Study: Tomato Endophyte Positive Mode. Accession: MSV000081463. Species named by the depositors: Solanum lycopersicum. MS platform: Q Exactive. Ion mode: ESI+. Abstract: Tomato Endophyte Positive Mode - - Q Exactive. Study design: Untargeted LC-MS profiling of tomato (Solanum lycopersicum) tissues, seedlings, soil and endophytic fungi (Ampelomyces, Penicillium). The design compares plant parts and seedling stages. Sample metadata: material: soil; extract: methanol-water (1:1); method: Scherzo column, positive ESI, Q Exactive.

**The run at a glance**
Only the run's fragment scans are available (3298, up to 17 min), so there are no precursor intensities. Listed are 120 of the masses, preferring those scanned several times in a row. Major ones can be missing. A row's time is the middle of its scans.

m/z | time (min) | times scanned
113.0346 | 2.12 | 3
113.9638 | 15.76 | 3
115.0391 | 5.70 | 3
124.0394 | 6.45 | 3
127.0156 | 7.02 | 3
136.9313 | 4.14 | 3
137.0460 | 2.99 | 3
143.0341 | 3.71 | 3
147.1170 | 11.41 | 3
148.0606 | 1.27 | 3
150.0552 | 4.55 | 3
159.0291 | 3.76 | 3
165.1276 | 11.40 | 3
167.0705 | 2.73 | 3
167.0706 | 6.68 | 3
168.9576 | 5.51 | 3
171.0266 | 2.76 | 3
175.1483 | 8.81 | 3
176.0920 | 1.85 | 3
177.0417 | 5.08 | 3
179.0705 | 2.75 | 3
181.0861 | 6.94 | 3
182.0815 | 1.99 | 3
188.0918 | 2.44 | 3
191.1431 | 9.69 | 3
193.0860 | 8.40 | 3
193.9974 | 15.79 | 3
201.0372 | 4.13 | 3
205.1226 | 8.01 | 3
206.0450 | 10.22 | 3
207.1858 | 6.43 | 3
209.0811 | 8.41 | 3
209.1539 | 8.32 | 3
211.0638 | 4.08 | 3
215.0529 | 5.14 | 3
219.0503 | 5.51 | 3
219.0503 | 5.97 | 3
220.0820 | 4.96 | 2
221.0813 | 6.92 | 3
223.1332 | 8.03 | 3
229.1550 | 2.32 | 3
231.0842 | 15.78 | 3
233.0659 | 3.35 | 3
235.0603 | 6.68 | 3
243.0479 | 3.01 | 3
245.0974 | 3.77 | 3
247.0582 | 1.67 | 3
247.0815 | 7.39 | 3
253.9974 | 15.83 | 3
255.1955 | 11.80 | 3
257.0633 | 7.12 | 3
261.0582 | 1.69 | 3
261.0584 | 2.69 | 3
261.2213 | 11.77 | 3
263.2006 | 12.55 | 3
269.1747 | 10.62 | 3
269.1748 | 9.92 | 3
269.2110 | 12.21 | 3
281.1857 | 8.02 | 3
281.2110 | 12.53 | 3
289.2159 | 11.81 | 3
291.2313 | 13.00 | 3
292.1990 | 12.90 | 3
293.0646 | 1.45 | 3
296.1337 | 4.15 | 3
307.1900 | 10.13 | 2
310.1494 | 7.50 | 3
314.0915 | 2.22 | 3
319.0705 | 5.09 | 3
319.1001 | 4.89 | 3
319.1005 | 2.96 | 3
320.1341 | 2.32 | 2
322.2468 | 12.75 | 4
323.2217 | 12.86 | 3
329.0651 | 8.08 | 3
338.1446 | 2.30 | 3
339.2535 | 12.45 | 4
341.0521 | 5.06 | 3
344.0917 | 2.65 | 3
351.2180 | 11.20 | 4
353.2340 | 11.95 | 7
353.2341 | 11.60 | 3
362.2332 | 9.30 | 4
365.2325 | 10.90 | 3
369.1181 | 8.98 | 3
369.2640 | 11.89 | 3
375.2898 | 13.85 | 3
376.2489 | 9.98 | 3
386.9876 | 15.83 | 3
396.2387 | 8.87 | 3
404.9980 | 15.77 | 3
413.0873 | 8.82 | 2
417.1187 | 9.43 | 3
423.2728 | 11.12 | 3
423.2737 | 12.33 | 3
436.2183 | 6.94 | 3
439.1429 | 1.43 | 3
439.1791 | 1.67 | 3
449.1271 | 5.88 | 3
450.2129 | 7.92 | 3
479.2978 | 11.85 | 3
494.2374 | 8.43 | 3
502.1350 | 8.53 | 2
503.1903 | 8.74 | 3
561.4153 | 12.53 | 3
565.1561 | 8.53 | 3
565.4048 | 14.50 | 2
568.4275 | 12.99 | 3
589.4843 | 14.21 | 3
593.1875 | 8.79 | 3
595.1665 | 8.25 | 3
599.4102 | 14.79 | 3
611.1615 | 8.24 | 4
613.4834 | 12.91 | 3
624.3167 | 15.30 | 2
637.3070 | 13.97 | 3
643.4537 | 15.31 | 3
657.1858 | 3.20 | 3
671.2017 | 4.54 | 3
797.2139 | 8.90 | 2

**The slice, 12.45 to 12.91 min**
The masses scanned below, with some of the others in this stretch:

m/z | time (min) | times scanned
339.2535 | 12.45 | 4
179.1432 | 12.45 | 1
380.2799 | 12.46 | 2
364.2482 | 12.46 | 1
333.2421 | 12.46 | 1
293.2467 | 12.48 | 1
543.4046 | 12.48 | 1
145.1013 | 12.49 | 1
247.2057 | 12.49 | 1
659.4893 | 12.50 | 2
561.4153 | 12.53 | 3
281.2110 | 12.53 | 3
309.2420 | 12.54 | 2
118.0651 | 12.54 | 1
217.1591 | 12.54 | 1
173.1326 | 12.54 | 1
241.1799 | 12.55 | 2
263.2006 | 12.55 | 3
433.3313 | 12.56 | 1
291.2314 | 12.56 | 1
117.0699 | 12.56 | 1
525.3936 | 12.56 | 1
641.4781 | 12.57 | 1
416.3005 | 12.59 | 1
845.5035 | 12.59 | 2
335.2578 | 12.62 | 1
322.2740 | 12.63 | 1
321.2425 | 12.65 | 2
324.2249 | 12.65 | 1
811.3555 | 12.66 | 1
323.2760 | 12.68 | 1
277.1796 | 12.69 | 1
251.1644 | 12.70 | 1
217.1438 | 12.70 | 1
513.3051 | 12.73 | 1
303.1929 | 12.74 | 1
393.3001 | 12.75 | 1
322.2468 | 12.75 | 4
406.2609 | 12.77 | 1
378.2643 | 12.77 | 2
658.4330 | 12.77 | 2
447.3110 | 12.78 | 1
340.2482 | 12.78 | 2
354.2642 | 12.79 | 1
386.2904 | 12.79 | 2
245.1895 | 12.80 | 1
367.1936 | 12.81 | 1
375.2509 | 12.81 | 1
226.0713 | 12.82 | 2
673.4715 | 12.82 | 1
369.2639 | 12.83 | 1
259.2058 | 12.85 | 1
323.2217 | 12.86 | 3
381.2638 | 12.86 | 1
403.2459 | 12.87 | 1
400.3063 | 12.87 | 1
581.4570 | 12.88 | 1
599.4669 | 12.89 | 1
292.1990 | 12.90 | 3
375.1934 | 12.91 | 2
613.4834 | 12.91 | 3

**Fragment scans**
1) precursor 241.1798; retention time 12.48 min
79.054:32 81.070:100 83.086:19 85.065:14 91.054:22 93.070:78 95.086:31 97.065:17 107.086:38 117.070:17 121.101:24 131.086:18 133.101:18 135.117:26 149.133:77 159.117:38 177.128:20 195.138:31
A weak lead: FA 12:2;O ethyl ester, C14H24O3, [M+H]+.
Peak formulas, by exact mass: 79.054: C6H7+ (loss of C8H18O3); 81.070: C6H9+ (loss of C8H16O3); 83.086: C6H11+ (loss of C8H14O3); 85.065: C5H9O+ (loss of C9H16O2); 91.054: C7H7+; 93.070: C7H9+ (loss of C7H16O3); 95.086: C7H11+ (loss of C7H14O3); 97.065: C6H9O+ (loss of C8H16O2); 107.086: C8H11+ (loss of C6H14O3); 117.070: C9H9+; 121.101: C9H13+ (loss of C5H12O3); 131.086: C10H11+; 135.117: C10H15+ (loss of C4H10O3); 149.133: C11H17+ (loss of C3H8O3); 159.117: C12H15+; 177.128: C12H17O+; 195.138: C12H19O2+ (loss of C2H6O)

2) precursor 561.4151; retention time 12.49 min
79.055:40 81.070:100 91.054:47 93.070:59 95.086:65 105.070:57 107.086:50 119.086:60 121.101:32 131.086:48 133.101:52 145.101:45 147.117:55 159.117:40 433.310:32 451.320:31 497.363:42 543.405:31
Ion formula probably C34H57O6+.
Peak formulas, by exact mass: 79.055: C6H7+; 81.070: C6H9+; 91.054: C7H7+; 93.070: C7H9+; 95.086: C7H11+; 105.070: C8H9+; 107.086: C8H11+; 119.086: C9H11+; 121.101: C9H13+; 131.086: C10H11+; 133.101: C10H13+; 145.101: C11H13+; 147.117: C11H15+; 159.117: C12H15+; 497.363: C32H49O4+; 543.405: C34H55O5+ (loss of H2O)

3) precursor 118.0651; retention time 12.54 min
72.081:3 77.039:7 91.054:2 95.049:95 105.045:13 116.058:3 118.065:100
Ion formula probably C8H8N+.

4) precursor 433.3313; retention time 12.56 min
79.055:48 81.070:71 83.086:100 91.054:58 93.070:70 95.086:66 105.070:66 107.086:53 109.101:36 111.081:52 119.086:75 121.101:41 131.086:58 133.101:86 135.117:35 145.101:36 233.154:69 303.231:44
Level 3: related to the [M+H-H2O]+ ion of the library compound, CCOC(=O)CCC(C)C1CCC2C3CCC4CC(O)CCC4(C)C3CC(O)C12C, with +CH2O (+30.0106 Da). That gives C27H45O4+. The formula is firmer than the structure.
Peak formulas, by exact mass: 79.055: C6H7+; 81.070: C6H9+; 83.086: C6H11+; 91.054: C7H7+; 93.070: C7H9+; 95.086: C7H11+; 105.070: C8H9+; 107.086: C8H11+; 109.101: C8H13+; 111.081: C7H11O+; 119.086: C9H11+; 121.101: C9H13+; 131.086: C10H11+; 133.101: C10H13+; 135.117: C10H15+; 145.101: C11H13+

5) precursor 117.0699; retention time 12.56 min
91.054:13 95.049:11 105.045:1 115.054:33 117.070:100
Composition C9H9+; not identified further.

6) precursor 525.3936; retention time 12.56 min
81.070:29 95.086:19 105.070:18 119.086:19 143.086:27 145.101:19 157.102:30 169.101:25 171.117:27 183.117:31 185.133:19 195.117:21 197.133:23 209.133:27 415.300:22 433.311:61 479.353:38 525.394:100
Ion formula probably C34H53O4+.
Peak formulas, by exact mass: 81.070: C6H9+; 95.086: C7H11+; 105.070: C8H9+; 119.086: C9H11+; 143.086: C11H11+; 145.101: C11H13+; 157.102: C12H13+; 169.101: C13H13+; 171.117: C13H15+; 183.117: C14H15+; 185.133: C14H17+; 195.117: C15H15+; 197.133: C15H17+; 209.133: C16H17+; 479.353: C32H47O3+ (loss of C2H6O); 525.394: C34H53O4+ precursor

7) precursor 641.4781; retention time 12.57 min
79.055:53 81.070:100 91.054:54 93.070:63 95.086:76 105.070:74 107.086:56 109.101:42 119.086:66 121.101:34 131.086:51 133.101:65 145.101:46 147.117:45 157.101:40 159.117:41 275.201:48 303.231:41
Composition C40H65O6+; not identified further.
Peak formulas, by exact mass: 79.055: C6H7+; 81.070: C6H9+; 91.054: C7H7+; 93.070: C7H9+; 95.086: C7H11+; 105.070: C8H9+; 107.086: C8H11+; 109.101: C8H13+; 119.086: C9H11+; 121.101: C9H13+; 131.086: C10H11+; 133.101: C10H13+; 145.101: C11H13+; 147.117: C11H15+; 157.101: C12H13+; 159.117: C12H15+; 275.201: C18H27O2+; 303.231: C20H31O2+

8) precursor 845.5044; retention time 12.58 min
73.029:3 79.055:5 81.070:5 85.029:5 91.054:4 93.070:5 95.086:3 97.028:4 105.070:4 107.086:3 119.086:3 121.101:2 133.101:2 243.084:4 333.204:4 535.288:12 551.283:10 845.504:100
Small ions: 133.101 C10H13+, 121.101 C9H13+, 119.086 C9H11+, 107.086 C8H11+, 105.070 C8H9+, 97.028 C5H5O2+, 95.086 C7H11+, 93.070 C7H9+, 91.054 C7H7+, 85.029 C4H5O2+, 81.070 C6H9+, 79.055 C6H7+, 73.029 C3H5O2+. Commonly read as 91.054 (benzyl or tropylium), though other structures fit. No formula scored well. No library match.

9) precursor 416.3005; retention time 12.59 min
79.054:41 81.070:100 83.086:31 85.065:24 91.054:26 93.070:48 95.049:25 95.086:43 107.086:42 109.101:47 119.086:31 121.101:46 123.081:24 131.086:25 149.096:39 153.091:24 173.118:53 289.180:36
C22H42NO6+; most likely C22H38O6 as [M+NH4]+. No structure assigned. This ion alone may not settle the call.
Peak formulas, by exact mass: 79.054: C6H7+; 81.070: C6H9+; 83.086: C6H11+; 85.065: C5H9O+; 91.054: C7H7+; 93.070: C7H9+; 95.049: C6H7O+; 95.086: C7H11+; 107.086: C8H11+; 109.101: C8H13+; 119.086: C9H11+; 121.101: C9H13+; 123.081: C8H11O+; 131.086: C10H11+; 149.096: C10H13O+; 153.091: C9H13O2+; 173.118: C9H17O3+

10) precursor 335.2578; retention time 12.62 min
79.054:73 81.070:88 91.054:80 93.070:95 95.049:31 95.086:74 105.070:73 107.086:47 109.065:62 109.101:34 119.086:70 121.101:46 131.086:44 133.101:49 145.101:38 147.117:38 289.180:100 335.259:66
Composition C21H35O3+; not identified further.
Peak formulas, by exact mass: 79.054: C6H7+; 81.070: C6H9+; 91.054: C7H7+; 93.070: C7H9+; 95.049: C6H7O+; 95.086: C7H11+; 105.070: C8H9+; 107.086: C8H11+; 109.065: C7H9O+; 109.101: C8H13+; 119.086: C9H11+; 121.101: C9H13+; 131.086: C10H11+; 133.101: C10H13+; 145.101: C11H13+ (loss of C10H22O3); 147.117: C11H15+ (loss of C10H20O3); 335.259: C21H35O3+ precursor

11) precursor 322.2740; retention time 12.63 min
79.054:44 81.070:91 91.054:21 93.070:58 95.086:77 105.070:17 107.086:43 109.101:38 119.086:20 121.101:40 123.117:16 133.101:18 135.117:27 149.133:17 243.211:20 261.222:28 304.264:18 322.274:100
A weak lead: NAE 18:3, C20H35NO2, [M+H]+.
Peak formulas, by exact mass: 79.054: C6H7+; 81.070: C6H9+; 91.054: C7H7+; 93.070: C7H9+; 95.086: C7H11+; 105.070: C8H9+; 107.086: C8H11+; 109.101: C8H13+; 119.086: C9H11+; 121.101: C9H13+; 123.117: C9H15+ (loss of C11H21NO2); 133.101: C10H13+ (loss of C10H23NO2); 135.117: C10H15+ (loss of C10H21NO2); 149.133: C11H17+ (loss of C9H19NO2); 243.211: C18H27+; 261.222: C18H29O+ (loss of C2H7NO); 304.264: C20H34NO+ (loss of H2O); 322.274: C20H36NO2+ precursor

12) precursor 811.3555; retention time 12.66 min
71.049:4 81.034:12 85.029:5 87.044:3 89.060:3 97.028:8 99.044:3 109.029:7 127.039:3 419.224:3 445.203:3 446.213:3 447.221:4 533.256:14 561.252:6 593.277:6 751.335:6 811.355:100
Neutral losses: C2H4O2 to 751.335. Small ions: 109.029 C6H5O2+, 97.028 C5H5O2+, 89.060 C4H9O2+, 87.044 C4H7O2+, 85.029 C4H5O2+, 81.034 C5H5O+, 71.049 C4H7O+. Commonly read as 89.060 (polyethylene glycol unit), though other structures fit. No formula scored well. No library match.

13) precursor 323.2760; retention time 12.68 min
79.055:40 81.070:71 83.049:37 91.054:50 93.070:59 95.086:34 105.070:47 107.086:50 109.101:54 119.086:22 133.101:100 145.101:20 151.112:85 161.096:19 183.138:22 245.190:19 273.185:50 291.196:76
Small ions: 119.086 C9H11+, 109.101 C8H13+, 107.086 C8H11+, 105.070 C8H9+, 95.086 C7H11+, 93.070 C7H9+, 91.054 C7H7+, 83.049 C5H7O+, 81.070 C6H9+, 79.055 C6H7+. Commonly read as 91.054 (benzyl or tropylium), though other structures fit. No formula scored well. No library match.

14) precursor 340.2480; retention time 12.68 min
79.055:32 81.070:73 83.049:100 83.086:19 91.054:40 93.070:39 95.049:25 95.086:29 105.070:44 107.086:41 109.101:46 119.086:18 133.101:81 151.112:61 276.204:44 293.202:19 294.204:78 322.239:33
Composition C19H34NO4+; not identified further.
Peak formulas, by exact mass: 79.055: C6H7+; 81.070: C6H9+; 83.049: C5H7O+; 83.086: C6H11+; 91.054: C7H7+; 93.070: C7H9+; 95.049: C6H7O+; 95.086: C7H11+; 105.070: C8H9+; 107.086: C8H11+; 109.101: C8H13+; 119.086: C9H11+; 133.101: C10H13+; 151.112: C10H15O+ (loss of C9H19NO3); 322.239: C19H32NO3+ (loss of H2O)

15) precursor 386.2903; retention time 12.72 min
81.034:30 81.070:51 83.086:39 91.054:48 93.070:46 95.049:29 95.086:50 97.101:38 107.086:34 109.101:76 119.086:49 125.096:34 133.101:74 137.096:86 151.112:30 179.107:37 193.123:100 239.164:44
C21H40NO5+; most likely C21H36O5 as [M+NH4]+. No structure assigned. Likely class: Fatty Acyls.
Peak formulas, by exact mass: 81.034: C5H5O+; 81.070: C6H9+; 83.086: C6H11+; 91.054: C7H7+; 93.070: C7H9+; 95.049: C6H7O+; 95.086: C7H11+; 97.101: C7H13+; 107.086: C8H11+; 109.101: C8H13+; 119.086: C9H11+; 125.096: C8H13O+; 133.101: C10H13+; 137.096: C9H13O+; 151.112: C10H15O+; 179.107: C11H15O2+; 193.123: C12H17O2+; 239.164: C14H23O3+ (loss of C7H17NO2)

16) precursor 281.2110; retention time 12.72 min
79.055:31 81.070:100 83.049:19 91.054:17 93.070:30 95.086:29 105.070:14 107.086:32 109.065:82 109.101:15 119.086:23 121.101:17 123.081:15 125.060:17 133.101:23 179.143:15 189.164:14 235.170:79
C17H29O3+; most likely C17H28O3 as [M+H]+. No structure assigned.
Peak formulas, by exact mass: 79.055: C6H7+; 81.070: C6H9+; 83.049: C5H7O+ (loss of C12H22O2); 91.054: C7H7+ (loss of C10H22O3); 93.070: C7H9+ (loss of C10H20O3); 95.086: C7H11+ (loss of C10H18O3); 105.070: C8H9+ (loss of C9H20O3); 107.086: C8H11+ (loss of C9H18O3); 109.065: C7H9O+ (loss of C10H20O2); 109.101: C8H13+ (loss of C9H16O3); 119.086: C9H11+ (loss of C8H18O3); 121.101: C9H13+ (loss of C8H16O3); 123.081: C8H11O+ (loss of C9H18O2); 125.060: C7H9O2+ (loss of C10H20O); 133.101: C10H13+ (loss of C7H16O3); 179.143: C12H19O+ (loss of C5H10O2); 189.164: C14H21+ (loss of C3H8O3); 235.170: C15H23O2+ (loss of C2H6O)

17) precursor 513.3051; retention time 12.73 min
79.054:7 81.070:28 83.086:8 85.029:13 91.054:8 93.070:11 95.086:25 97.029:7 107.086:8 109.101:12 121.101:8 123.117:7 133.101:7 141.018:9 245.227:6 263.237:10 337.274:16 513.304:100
[M+H-H2O]+ of C27H46O10; a weak lead is CCCCCCCCC=CCCCCCCCC(=O)OCC(O)COC(=O)CC(O)(CC(=O)O)C(=O)O or something close to it. Likely class: Fatty Acyls.
Peak formulas, by exact mass: 79.054: C6H7+; 81.070: C6H9+; 83.086: C6H11+; 85.029: C4H5O2+; 91.054: C7H7+; 93.070: C7H9+; 95.086: C7H11+; 97.029: C5H5O2+; 107.086: C8H11+; 109.101: C8H13+; 121.101: C9H13+; 123.117: C9H15+; 133.101: C10H13+; 141.018: C6H5O4+; 245.227: C18H29+; 263.237: C18H31O+; 337.274: C21H37O3+ (loss of C6H8O6); 513.304: C27H45O9+ precursor

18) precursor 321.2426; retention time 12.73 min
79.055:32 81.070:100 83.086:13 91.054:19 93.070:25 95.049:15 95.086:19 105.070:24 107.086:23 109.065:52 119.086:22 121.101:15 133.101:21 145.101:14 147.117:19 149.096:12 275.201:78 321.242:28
A weak lead: FA 18:4;O ethyl ester, C20H32O3, [M+H]+.
Peak formulas, by exact mass: 79.055: C6H7+; 81.070: C6H9+; 83.086: C6H11+; 91.054: C7H7+; 93.070: C7H9+; 95.049: C6H7O+; 95.086: C7H11+; 105.070: C8H9+; 107.086: C8H11+; 109.065: C7H9O+; 119.086: C9H11+; 121.101: C9H13+; 133.101: C10H13+ (loss of C10H20O3); 145.101: C11H13+ (loss of C9H20O3); 147.117: C11H15+ (loss of C9H18O3); 149.096: C10H13O+ (loss of C10H20O2); 275.201: C18H27O2+ (loss of C2H6O); 321.242: C20H33O3+ precursor

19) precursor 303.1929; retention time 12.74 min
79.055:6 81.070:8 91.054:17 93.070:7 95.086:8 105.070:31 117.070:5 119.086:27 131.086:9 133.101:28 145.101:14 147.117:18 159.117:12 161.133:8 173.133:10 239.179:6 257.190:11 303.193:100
C17H28NaO3+; most likely C17H28O3 as [M+Na]+. No structure assigned.
Peak formulas, by exact mass: 79.055: C6H7+; 81.070: C6H9+; 91.054: C7H7+; 93.070: C7H9+; 95.086: C7H11+; 105.070: C8H9+ (loss of C9H19NaO3); 117.070: C9H9+; 119.086: C9H11+ (loss of C8H17NaO3); 131.086: C10H11+; 133.101: C10H13+ (loss of C7H15NaO3); 145.101: C11H13+; 147.117: C11H15+ (loss of C6H13NaO3); 159.117: C12H15+; 161.133: C12H17+ (loss of C5H11NaO3); 173.133: C13H17+; 303.193: C17H28NaO3+ precursor

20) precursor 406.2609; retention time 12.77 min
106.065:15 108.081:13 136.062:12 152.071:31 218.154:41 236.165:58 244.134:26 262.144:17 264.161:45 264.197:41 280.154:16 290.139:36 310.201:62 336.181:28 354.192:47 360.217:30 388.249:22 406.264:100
Neutral losses: H2O to 388.249. Small ions: 152.071 C8H10NO2+, 136.062 C5H6N5+, 108.081 C7H10N+, 106.065 C7H8N+. Commonly read as 136.062 (protonated adenine), though other structures fit. No formula scored well. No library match.

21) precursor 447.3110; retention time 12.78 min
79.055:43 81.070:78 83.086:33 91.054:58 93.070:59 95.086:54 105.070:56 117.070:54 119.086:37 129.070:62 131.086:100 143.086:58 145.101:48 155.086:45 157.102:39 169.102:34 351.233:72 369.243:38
Composition C27H43O5+; not identified further.
Peak formulas, by exact mass: 79.055: C6H7+; 81.070: C6H9+; 83.086: C6H11+; 91.054: C7H7+; 93.070: C7H9+; 95.086: C7H11+; 105.070: C8H9+; 117.070: C9H9+; 119.086: C9H11+; 129.070: C10H9+; 131.086: C10H11+; 143.086: C11H11+; 145.101: C11H13+; 155.086: C12H11+; 157.102: C12H13+; 169.102: C13H13+; 351.233: C24H31O2+; 369.243: C24H33O3+

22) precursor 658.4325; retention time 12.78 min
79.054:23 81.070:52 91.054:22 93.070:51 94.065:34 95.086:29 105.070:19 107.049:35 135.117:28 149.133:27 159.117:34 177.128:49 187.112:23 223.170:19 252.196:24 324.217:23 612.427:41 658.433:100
Formula only (level 4): C38H59NO8, [M+H]+.
Peak formulas, by exact mass: 79.054: C6H7+; 81.070: C6H9+; 91.054: C7H7+; 93.070: C7H9+; 94.065: C6H8N+; 95.086: C7H11+; 105.070: C8H9+; 107.049: C7H7O+; 135.117: C10H15+; 149.133: C11H17+; 159.117: C12H15+; 177.128: C12H17O+; 187.112: C13H15O+; 223.170: C14H23O2+; 252.196: C15H26NO2+; 324.217: C18H30NO4+; 612.427: C37H58NO6+ (loss of CH2O2); 658.433: C38H60NO8+ precursor

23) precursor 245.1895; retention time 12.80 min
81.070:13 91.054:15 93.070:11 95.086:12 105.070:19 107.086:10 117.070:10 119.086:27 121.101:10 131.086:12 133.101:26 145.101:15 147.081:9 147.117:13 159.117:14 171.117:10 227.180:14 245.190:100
Appears at about the same time as scan 19, and together they fit one molecule, C17H28O3, as [M+Na]+ there and [M+H-2H2O]+ here. The ion is then C17H25O+.
Peak formulas, by exact mass: 81.070: C6H9+ (loss of C11H16O); 91.054: C7H7+ (loss of C10H18O); 93.070: C7H9+ (loss of C10H16O); 95.086: C7H11+ (loss of C10H14O); 105.070: C8H9+ (loss of C9H16O); 107.086: C8H11+ (loss of C9H14O); 117.070: C9H9+ (loss of C8H16O); 119.086: C9H11+ (loss of C8H14O); 121.101: C9H13+ (loss of C8H12O); 131.086: C10H11+ (loss of C7H14O); 133.101: C10H13+ (loss of C7H12O); 145.101: C11H13+ (loss of C6H12O); 147.081: C10H11O+ (loss of C7H14); 147.117: C11H15+ (loss of C6H10O); 159.117: C12H15+ (loss of C5H10O); 171.117: C13H15+ (loss of C4H10O); 227.180: C17H23+ (loss of H2O); 245.190: C17H25O+ precursor

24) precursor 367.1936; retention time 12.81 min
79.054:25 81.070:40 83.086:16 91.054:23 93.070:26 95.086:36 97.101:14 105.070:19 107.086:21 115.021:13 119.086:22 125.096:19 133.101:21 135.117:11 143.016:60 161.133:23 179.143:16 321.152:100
Neutral losses: C2H6O to 321.152. Formula candidates: C20H31O4S+ 0.82. The first would be C20H30O4S as [M+H]+. Assuming C20H31O4S+: peaks explained: 321.152 C18H25O3S+, 179.143 C12H19O+, 161.133 C12H17+, 143.016 C6H7O2S+, 135.117 C10H15+, 133.101 C10H13+, 125.096 C8H13O+, 119.086 C9H11+, 115.021 C5H7OS+, 107.086 C8H11+, 105.070 C8H9+, 97.101 C7H13+, 95.086 C7H11+, 93.070 C7H9+, 91.054 C7H7+, 83.086 C6H11+, 81.070 C6H9+, 79.054 C6H7+. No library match.

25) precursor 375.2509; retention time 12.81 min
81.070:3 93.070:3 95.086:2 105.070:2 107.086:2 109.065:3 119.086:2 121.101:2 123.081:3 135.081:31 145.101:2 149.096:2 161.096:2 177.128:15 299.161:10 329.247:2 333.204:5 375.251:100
Ion formula probably C21H36NaO4+. This ion alone may not settle the call.
Peak formulas, by exact mass: 81.070: C6H9+; 93.070: C7H9+; 95.086: C7H11+; 105.070: C8H9+; 107.086: C8H11+; 109.065: C7H9O+; 119.086: C9H11+; 121.101: C9H13+; 123.081: C8H11O+; 135.081: C9H11O+; 145.101: C11H13+; 149.096: C10H13O+; 161.096: C11H13O+; 177.128: C12H17O+ (loss of C9H19NaO3); 333.204: C18H30NaO4+ (loss of C3H6); 375.251: C21H36NaO4+ precursor

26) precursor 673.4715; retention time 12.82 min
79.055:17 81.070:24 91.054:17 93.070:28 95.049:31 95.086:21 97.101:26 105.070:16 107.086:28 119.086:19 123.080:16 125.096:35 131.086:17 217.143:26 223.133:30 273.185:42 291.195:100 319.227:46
Ion formula probably C40H65O8+. This ion alone may not settle the call.
Peak formulas, by exact mass: 79.055: C6H7+; 81.070: C6H9+; 91.054: C7H7+; 93.070: C7H9+; 95.049: C6H7O+; 95.086: C7H11+; 97.101: C7H13+; 105.070: C8H9+; 107.086: C8H11+; 119.086: C9H11+; 123.080: C8H11O+; 125.096: C8H13O+; 131.086: C10H11+; 217.143: C11H21O4+; 223.133: C13H19O3+; 273.185: C18H25O2+; 291.195: C18H27O3+; 319.227: C20H31O3+

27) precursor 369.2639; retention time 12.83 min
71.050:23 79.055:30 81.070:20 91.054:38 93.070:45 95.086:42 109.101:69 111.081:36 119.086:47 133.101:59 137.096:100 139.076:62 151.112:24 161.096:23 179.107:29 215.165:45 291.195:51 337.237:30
Elutes with scan 15, and together they fit one molecule, C21H36O5, as [M+NH4]+ there and [M+H]+ here. The ion is then C21H37O5+.
Peak formulas, by exact mass: 71.050: C4H7O+; 79.055: C6H7+; 81.070: C6H9+; 91.054: C7H7+; 93.070: C7H9+; 95.086: C7H11+; 109.101: C8H13+; 111.081: C7H11O+; 119.086: C9H11+; 133.101: C10H13+; 137.096: C9H13O+; 139.076: C8H11O2+; 151.112: C10H15O+; 161.096: C11H13O+; 179.107: C11H15O2+ (loss of C10H22O3); 215.165: C12H23O3+ (loss of C9H14O2); 291.195: C18H27O3+; 337.237: C20H33O4+ (loss of CH4O)

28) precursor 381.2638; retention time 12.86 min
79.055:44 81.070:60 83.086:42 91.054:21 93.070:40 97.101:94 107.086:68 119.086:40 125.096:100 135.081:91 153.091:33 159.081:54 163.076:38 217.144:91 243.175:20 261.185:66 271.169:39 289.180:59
Composition C22H37O5+; not identified further.
Peak formulas, by exact mass: 79.055: C6H7+; 81.070: C6H9+; 83.086: C6H11+; 91.054: C7H7+; 93.070: C7H9+; 97.101: C7H13+; 107.086: C8H11+; 119.086: C9H11+; 125.096: C8H13O+; 135.081: C9H11O+; 153.091: C9H13O2+; 159.081: C11H11O+; 163.076: C10H11O2+; 217.144: C11H21O4+ (loss of C11H16O); 261.185: C17H25O2+ (loss of C5H12O3)

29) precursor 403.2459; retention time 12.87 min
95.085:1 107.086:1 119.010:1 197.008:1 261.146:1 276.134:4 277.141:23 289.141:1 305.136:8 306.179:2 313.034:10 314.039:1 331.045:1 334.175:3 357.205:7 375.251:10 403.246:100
Ion formula probably C22H36NaO5+.
Peak formulas, by exact mass: 119.010: C5H4NaO2+; 261.146: C14H22NaO3+ (loss of C8H14O2); 276.134: C14H21NaO4+•; 277.141: C14H22NaO4+ (loss of C8H14O); 305.136: C15H22NaO5+ (loss of C7H14); 334.175: C17H27NaO5+•; 357.205: C20H30NaO4+ (loss of C2H6O); 375.251: C21H36NaO4+ (loss of CO); 403.246: C22H36NaO5+ precursor

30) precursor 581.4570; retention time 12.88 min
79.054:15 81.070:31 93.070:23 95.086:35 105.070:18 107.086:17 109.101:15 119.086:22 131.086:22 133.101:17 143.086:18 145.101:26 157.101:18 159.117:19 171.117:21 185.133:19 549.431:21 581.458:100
Composition C38H61O4+; not identified further.
Peak formulas, by exact mass: 79.054: C6H7+; 81.070: C6H9+; 93.070: C7H9+; 95.086: C7H11+; 105.070: C8H9+; 107.086: C8H11+; 109.101: C8H13+; 119.086: C9H11+; 131.086: C10H11+; 133.101: C10H13+; 143.086: C11H11+; 145.101: C11H13+; 157.101: C12H13+; 159.117: C12H15+; 171.117: C13H15+; 185.133: C14H17+; 549.431: C37H57O3+ (loss of CH4O); 581.458: C38H61O4+ precursor

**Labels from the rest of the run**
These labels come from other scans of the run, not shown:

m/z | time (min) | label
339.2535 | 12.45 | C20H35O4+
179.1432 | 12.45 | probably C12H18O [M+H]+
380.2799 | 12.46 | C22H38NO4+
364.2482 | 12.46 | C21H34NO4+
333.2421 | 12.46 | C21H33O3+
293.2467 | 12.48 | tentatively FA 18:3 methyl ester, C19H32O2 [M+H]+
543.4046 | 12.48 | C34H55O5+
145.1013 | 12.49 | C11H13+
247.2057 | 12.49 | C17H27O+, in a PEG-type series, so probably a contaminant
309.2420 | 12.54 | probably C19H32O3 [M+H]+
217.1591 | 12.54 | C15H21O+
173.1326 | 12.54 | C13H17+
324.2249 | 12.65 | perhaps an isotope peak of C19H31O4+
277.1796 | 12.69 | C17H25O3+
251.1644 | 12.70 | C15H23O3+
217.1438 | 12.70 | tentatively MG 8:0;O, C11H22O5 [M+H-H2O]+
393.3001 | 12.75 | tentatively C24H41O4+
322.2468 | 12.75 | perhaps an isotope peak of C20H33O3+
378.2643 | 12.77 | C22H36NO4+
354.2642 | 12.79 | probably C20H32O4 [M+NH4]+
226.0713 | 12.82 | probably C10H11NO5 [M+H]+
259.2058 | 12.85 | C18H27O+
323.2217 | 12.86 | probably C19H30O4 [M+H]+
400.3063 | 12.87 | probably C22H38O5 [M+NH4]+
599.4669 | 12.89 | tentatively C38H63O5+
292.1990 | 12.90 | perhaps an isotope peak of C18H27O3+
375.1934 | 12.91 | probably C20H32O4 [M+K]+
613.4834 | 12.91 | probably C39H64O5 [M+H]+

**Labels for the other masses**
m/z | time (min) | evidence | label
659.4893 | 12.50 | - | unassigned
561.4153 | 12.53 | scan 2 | tentatively C34H57O6+
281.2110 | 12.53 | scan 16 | probably C17H28O3 [M+H]+
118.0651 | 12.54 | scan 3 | tentatively C8H8N+
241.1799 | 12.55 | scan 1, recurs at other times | tentatively FA 12:2;O ethyl ester, C14H24O3 [M+H]+ (perhaps background, or a peak's tail)
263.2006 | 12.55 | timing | probably [M+H-H2O]+ of the molecule that gives 281.2110 (C17H28O3)
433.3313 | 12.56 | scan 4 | C27H45O4+
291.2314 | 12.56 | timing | probably [M+H-H2O]+ of the molecule that gives 309.2420 (C19H32O3)
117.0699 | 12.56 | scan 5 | probably C9H9+
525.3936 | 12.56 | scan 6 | tentatively C34H53O4+
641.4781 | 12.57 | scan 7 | C40H65O6+
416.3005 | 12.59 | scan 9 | probably C22H38O6 [M+NH4]+
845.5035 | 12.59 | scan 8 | unassigned
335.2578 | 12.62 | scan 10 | C21H35O3+, in a PEG-type series, so probably a contaminant
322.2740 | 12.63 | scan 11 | tentatively NAE 18:3, C20H35NO2 [M+H]+
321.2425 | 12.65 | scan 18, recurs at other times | tentatively FA 18:4;O ethyl ester, C20H32O3 [M+H]+ (perhaps background, or a peak's tail)
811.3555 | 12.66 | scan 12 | unassigned
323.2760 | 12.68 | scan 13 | unassigned
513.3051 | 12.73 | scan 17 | tentatively CCCCCCCCC=CCCCCCCCC(=O)OCC(O)COC(=O)CC(O)(CC(=O)O)C(=O)O or an isomer, C27H46O10 [M+H-H2O]+
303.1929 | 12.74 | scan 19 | probably C17H28O3 [M+Na]+
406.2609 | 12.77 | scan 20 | unassigned
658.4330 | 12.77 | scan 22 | probably C38H59NO8 [M+H]+
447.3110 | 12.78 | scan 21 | C27H43O5+
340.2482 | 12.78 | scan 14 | C19H34NO4+
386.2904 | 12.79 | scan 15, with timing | probably [M+NH4]+ of the molecule that gives 369.2639 (C21H36O5)
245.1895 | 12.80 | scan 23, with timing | probably [M+H-2H2O]+ of the molecule that gives 303.1929 (C17H28O3)
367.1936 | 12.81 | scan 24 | unassigned
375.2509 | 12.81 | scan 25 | tentatively C21H36NaO4+
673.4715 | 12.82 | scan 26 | tentatively C40H65O8+
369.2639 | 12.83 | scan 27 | probably C21H36O5 [M+H]+
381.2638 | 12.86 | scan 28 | C22H37O5+
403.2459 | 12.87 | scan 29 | tentatively C22H36NaO5+
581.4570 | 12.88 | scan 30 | C38H61O4+

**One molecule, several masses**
- At 12.53 min, 2 masses probably come from one molecule, C17H28O3: 281.2110 [M+H]+ and 263.2006 [M+H-H2O]+.
- At 12.54 min, 2 masses probably come from one molecule, C19H32O3: 309.2420 [M+H]+ and 291.2314 [M+H-H2O]+.
- At 12.74 min, 2 masses probably come from one molecule, C17H28O3: 303.1929 [M+Na]+ and 245.1895 [M+H-2H2O]+.
- At 12.83 min, 2 masses probably come from one molecule, C21H36O5: 369.2639 [M+H]+ and 386.2904 [M+NH4]+.